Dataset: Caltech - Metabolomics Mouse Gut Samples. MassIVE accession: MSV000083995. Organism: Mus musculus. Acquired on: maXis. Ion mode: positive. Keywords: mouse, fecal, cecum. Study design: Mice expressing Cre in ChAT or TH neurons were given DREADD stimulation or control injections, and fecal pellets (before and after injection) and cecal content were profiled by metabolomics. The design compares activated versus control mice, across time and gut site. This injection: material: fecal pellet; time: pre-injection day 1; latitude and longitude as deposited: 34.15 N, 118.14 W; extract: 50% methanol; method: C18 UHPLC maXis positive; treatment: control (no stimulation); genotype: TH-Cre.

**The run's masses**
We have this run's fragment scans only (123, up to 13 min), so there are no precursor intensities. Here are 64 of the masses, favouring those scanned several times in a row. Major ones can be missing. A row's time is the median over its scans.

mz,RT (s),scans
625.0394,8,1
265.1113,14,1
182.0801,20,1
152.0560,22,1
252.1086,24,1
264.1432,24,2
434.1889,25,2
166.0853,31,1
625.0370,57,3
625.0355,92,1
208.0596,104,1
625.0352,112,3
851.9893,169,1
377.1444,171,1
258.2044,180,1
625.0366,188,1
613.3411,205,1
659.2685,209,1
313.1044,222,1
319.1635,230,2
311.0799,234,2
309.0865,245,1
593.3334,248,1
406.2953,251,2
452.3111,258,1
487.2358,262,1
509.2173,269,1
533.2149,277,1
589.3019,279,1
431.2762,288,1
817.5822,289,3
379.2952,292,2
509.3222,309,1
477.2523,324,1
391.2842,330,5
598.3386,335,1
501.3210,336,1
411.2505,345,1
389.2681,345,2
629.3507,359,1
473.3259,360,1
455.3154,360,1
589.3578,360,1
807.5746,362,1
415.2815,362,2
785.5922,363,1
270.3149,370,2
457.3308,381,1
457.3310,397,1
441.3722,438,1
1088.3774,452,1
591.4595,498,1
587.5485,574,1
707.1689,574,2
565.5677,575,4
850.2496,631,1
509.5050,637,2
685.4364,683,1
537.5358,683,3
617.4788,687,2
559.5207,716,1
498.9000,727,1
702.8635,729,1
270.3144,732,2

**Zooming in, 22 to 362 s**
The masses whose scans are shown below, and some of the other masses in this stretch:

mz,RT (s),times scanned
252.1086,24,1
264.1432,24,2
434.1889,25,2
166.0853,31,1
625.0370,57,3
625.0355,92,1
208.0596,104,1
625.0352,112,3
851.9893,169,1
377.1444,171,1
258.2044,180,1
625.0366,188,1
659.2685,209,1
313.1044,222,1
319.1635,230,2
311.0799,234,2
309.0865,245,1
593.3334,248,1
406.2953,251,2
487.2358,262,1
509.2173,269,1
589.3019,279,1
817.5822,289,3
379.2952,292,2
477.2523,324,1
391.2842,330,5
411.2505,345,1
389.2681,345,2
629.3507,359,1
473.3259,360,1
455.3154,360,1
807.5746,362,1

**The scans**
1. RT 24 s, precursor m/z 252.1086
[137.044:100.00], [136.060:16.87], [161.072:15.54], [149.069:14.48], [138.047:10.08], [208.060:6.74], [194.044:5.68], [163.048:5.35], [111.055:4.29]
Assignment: Tentatively Deoxyadenosine, Nc1ncnc2c1ncn2C1CC(O)C(CO)O1 (C10H13N5O3, [M+H]+). A better scan would help confirm this. Estimated probability 0.56.
Ranked candidates for C10H13N5O3 [M+H]+: Deoxyadenosine, Nc1ncnc2c1ncn2C1CC(O)C(CO)O1 0.56 | 5'-deoxyadenosine, CC1OC(n2cnc3c(N)ncnc32)C(O)C1O 0.04 | cordycepin, Nc1ncnc2c1ncn2C1OC(CO)CC1O 0.03 | other 0.37
Fragment ions: 111.055 C5H7N2O+ | 136.060 C5H6N5+ | 137.044 C5H5N4O+ | 149.069 C6H7N5+•

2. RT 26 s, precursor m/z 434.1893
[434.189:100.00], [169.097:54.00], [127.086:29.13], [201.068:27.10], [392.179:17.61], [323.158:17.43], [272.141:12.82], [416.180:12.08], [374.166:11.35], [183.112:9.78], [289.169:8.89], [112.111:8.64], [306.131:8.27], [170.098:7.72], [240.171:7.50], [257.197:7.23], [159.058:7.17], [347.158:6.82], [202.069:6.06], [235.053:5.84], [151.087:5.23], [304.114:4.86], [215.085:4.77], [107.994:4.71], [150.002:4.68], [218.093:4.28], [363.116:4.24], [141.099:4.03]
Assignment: Likely formula C17H31N5O4S2 ([M+H]+, ion C17H32N5O4S2+). A better scan would help confirm this. Estimated probability 0.77.
Fragment ions: 107.994 C2H6NS2+ | 112.111 C7H14N+ | 127.086 C6H11N2O+ | 159.058 C6H11N2OS+ | 169.097 C8H13N2O2+ | 183.112 C9H15N2O2+ | 218.093 C8H16N3O2S+ | 235.053 C11H11N2O2S+ | 257.197 C12H25N4O2+ | 272.141 C12H22N3O2S+ | 289.169 C12H25N4O2S+ | 374.166 C15H28N5O2S2+ | 434.189 precursor

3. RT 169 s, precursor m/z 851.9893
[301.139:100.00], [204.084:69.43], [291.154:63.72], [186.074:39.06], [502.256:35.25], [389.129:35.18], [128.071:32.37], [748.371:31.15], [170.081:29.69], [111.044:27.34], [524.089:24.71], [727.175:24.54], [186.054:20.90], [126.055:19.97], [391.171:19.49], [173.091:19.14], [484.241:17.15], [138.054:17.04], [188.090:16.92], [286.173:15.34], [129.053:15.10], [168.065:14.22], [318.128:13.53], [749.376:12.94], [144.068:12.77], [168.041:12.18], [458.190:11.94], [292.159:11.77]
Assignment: Low-mass fragments fit 173.091 C7H13N2O3+, 170.081 C8H12NO3+, 168.065 C8H10NO3+, 128.071 C6H10NO2+, 111.044 C6H7O2+. No confident formula. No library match.

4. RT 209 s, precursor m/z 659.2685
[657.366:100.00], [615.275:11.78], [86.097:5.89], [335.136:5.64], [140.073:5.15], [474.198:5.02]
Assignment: Composition C33H40N4NaO9+; not identified further. Another ion of the same compound would help confirm this. Much of the strong signal is not assigned to this ion.

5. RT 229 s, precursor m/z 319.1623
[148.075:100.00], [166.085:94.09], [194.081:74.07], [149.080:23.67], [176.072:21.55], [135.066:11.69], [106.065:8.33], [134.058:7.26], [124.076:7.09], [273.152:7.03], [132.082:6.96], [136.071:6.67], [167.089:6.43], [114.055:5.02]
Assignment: Low-mass fragments fit 114.055 C5H8NO2+, 106.065 C7H8N+. No confident formula. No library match.

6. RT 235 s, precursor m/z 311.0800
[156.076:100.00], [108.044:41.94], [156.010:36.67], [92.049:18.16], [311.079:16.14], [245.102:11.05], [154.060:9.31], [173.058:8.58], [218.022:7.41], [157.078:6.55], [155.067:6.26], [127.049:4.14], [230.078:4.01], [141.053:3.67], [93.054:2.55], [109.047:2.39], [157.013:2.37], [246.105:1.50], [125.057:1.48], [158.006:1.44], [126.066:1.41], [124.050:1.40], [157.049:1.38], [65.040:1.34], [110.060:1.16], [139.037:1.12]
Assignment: Likely Sulfadimethoxine, COc1cc(NS(=O)(=O)c2ccc(N)cc2)nc(OC)n1 (C12H14N4O4S, [M+H]+). Estimated probability 0.79. Likely class: Benzene and substituted derivatives.
Ranked candidates for C12H14N4O4S [M+H]+: Sulfadimethoxine, COc1cc(NS(=O)(=O)c2ccc(N)cc2)nc(OC)n1 0.79 | sulphamoprine, COc1cc(OC)nc(NS(=O)(=O)c2ccc(N)cc2)n1 0.09 | Sulfadoxine, COc1ncnc(NS(=O)(=O)c2ccc(N)cc2)c1OC 0.05 | other 0.07
Fragment ions: 92.049 C6H6N+ from *c1ccc(N)cc1 | 108.044 C6H6NO+ | 127.049 C5H7N2O2+ | 154.060 C6H8N3O2+ from *Nc1cc(OC)nc(OC)n1 | 156.010 C6H6NO2S+ from *S(=O)(=O)c1ccc(N)cc1 | 156.076 C6H10N3O2+ from *Nc1cc(OC)nc(OC)n1 | 218.022 C6H8N3O4S+ from *S(=O)(=O)Nc1cc(OC)nc(OC)n1 | 245.102 C12H13N4O2+ | 311.079 precursor

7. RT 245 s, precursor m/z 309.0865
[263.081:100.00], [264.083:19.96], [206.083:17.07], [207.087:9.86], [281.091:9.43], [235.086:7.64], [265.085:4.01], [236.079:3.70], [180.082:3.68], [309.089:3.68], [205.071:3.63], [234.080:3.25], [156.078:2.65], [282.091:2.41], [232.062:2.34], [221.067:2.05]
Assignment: Likely Flazin, O=C(O)c1cc2c([nH]c3ccccc32)c(-c2ccc(CO)o2)n1 (C17H12N2O4, [M+H]+). Estimated probability 0.81.
Ranked candidates for C17H12N2O4 [M+H]+: Flazin, O=C(O)c1cc2c([nH]c3ccccc32)c(-c2ccc(CO)o2)n1 0.81 | other 0.19
Fragment ions: 206.083 C14H10N2+• | 235.086 C15H11N2O+ | 263.081 C16H11N2O2+ | 281.091 C16H13N2O3+

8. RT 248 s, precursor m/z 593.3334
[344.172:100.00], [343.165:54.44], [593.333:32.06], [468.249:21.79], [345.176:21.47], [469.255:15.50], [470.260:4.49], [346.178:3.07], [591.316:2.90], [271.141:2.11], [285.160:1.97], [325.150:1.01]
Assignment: Likely formula C33H44N4O6 ([M+H]+, ion C33H45N4O6+). Estimated probability 0.74.
Ranked candidates for C33H44N4O6 [M+H]+: CCC1=C(C)C(Cc2[nH]c(C=C3N=C(CC4NC(=O)C(C)C4CC)C(C)=C3CCC(=O)O)c(CCC(=O)O)c2C)NC1=O (in silico) 0.16 | other 0.84
Fragment ions: 343.165 C19H23N2O4+ | 344.172 C22H22N3O+ | 469.255 C28H37O6+ | 593.333 precursor

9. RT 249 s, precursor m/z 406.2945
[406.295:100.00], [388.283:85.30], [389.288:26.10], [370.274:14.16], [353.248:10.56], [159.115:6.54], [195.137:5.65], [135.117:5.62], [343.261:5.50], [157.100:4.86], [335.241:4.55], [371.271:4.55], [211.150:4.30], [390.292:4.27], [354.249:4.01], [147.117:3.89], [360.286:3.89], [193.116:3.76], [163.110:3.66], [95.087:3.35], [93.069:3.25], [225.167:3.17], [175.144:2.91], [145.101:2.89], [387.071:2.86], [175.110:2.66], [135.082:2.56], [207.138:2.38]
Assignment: Likely formula C24H39NO4 ([M+H]+, ion C24H40NO4+). Estimated probability 0.76.
Ranked candidates for C24H39NO4 [M+H]+: CC(CCC(=O)O)C1CCC2C3C(=NO)CC4CC(O)CCC4(C)C3CCC12C 0.13 | CC(CCC(=O)O)C1CCC2C3NC(=O)CC4CC(O)CCC4(C)C3CCC12C 0.10 | CC(CCC(=O)O)C1CCC2C3CCC4CC(O)CCC4(C)C3CC(=O)NC12C 0.06 | CC(CCC(=O)O)C1CCC2C3C(N)C(=O)C4CC(O)CCC4(C)C3CCC12C (in silico) 0.06 | CC(CCC(=O)O)C1CCC2C1(C)CCC1C3(C)CCC(O)CC3CC(=O)C12N 0.04 | other 0.61
Fragment ions: 135.117 C10H15+ | 147.117 C11H15+ | 157.100 C12H13+ | 159.115 C12H15+ | 195.137 C12H19O2+ | 343.261 C23H35O2+ | 360.286 C23H38NO2+ | 370.274 C24H36NO2+ | 388.283 C24H38NO3+ | 406.295 precursor

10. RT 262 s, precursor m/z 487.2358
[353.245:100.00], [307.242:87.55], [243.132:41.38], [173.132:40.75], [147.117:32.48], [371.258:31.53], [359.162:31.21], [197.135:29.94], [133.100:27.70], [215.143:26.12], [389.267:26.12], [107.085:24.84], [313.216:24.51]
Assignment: Tentative composition C24H39O8S+. Another ion of the same compound would help confirm this. Estimated probability 0.71.
Fragment ions: 107.085 C8H11+ | 133.100 C10H13+ | 147.117 C11H15+ | 173.132 C13H17+ | 197.135 C12H21S+ | 215.143 C15H19O+ | 307.242 C23H31+ | 371.258 C21H39O3S+ | 389.267 C24H37O4+

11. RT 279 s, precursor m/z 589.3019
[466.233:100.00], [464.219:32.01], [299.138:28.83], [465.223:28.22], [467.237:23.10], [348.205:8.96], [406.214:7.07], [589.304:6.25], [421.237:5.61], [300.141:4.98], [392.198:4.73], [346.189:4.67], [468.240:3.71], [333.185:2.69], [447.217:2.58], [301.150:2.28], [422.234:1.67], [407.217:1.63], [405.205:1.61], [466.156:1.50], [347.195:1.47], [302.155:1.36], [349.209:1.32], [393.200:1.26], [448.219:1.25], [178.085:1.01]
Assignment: Likely formula C33H40N4O6 ([M+H]+, ion C33H41N4O6+). Estimated probability 0.85. Likely class: Tetrapyrroles and derivatives.
Ranked candidates for C33H40N4O6 [M+H]+: CC=C1C(=CC2=NC(=Cc3[nH]c(CC4NC(=O)C(CC)=C4C)c(C)c3CCC(=O)O)C(CCC(=O)O)=C2C)NC(=O)C1C (in silico) 0.13 | other 0.87
Fragment ions: 299.138 C17H19N2O3+ | 346.189 C22H24N3O+ | 348.205 C22H26N3O+ | 392.198 C28H26NO+ | 406.214 C29H28NO+ | 421.237 C28H29N4+ | 464.219 C31H30NO3+ | 589.304 precursor

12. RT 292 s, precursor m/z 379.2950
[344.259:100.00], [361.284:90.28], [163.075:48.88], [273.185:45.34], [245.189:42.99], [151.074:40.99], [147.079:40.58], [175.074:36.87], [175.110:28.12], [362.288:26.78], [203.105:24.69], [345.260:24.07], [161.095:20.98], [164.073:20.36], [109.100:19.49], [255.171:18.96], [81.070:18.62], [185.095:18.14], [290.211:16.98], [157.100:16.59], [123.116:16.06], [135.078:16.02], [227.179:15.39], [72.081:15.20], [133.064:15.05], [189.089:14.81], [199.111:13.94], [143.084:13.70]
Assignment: Tentative composition C22H39N2O3+. Estimated probability 0.54.
Fragment ions: 72.081 C4H10N+ | 81.070 C6H9+ | 109.100 C8H13+ | 123.116 C9H15+ | 133.064 C9H9O+ | 147.079 C10H11O+ | 151.074 C9H11O2+ | 157.100 C12H13+ | 161.095 C11H13O+ | 163.075 C10H11O2+ | 175.074 C11H11O2+ | 175.110 C12H15O+ | 185.095 C13H13O+ | 189.089 C12H13O2+ | 199.111 C14H15O+ | 203.105 C13H15O2+ | 245.189 C17H25O+ | 290.211 C18H28NO2+ | 361.284 C22H37N2O2+

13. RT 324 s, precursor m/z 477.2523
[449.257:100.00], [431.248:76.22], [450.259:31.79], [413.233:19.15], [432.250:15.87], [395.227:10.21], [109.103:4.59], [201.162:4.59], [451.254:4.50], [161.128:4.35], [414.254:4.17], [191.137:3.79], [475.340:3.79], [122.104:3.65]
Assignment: Mass differences fit CO to 449.257, CH2O2 + H2O to 413.233. No confident formula. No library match.

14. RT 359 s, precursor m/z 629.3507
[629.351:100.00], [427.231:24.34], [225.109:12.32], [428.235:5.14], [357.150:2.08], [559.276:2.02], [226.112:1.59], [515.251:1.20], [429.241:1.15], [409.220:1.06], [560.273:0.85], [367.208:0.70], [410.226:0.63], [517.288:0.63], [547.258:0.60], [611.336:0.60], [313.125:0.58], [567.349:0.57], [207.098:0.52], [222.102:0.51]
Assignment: Tentative composition C30H54NaO12+. Estimated probability 0.76.
Fragment ions: 225.109 C10H18NaO4+ | 357.150 C15H26NaO8+ | 427.231 C22H35O8+ | 629.351 precursor

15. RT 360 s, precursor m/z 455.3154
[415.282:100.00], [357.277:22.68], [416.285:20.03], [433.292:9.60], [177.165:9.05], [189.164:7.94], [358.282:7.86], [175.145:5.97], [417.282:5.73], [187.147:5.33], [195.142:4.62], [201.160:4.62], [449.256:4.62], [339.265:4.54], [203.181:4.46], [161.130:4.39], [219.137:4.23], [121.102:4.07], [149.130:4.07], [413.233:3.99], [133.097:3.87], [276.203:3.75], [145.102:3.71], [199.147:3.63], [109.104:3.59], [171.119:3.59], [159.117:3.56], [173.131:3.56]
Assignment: Tentative composition C29H43O4+. Another ion of the same compound would help confirm this. Estimated probability 0.54.
Fragment ions: 187.147 C14H19+ | 219.137 C14H19O2+ | 339.265 C24H35O+ | 357.277 C24H37O2+ | 415.282 C26H39O4+

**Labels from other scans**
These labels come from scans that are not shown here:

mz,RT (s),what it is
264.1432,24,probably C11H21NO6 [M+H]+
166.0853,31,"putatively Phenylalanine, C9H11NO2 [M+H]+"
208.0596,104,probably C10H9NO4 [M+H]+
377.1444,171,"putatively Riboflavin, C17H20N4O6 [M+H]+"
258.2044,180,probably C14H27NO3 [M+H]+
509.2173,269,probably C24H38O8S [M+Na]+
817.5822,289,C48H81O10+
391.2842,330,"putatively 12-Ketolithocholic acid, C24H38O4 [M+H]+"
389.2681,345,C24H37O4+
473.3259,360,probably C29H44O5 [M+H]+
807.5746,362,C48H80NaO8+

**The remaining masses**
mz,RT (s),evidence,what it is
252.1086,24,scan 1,"tentatively Deoxyadenosine, C10H13N5O3 [M+H]+"
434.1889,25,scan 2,probably C17H31N5O4S2 [M+H]+
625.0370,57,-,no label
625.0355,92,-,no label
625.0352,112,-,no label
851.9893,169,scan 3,no label
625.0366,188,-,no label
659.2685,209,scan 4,probably C33H40N4NaO9+ (the spectrum may be mixed)
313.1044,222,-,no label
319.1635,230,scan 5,no label
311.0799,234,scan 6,"likely Sulfadimethoxine, C12H14N4O4S [M+H]+, often an added standard"
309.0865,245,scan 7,"likely Flazin, C17H12N2O4 [M+H]+"
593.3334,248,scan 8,probably C33H44N4O6 [M+H]+
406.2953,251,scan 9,probably C24H39NO4 [M+H]+
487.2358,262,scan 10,tentatively C24H39O8S+
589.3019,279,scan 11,probably C33H40N4O6 [M+H]+
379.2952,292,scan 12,tentatively C22H39N2O3+
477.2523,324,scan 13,no label
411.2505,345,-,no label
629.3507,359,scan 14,tentatively C30H54NaO12+
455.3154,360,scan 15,tentatively C29H43O4+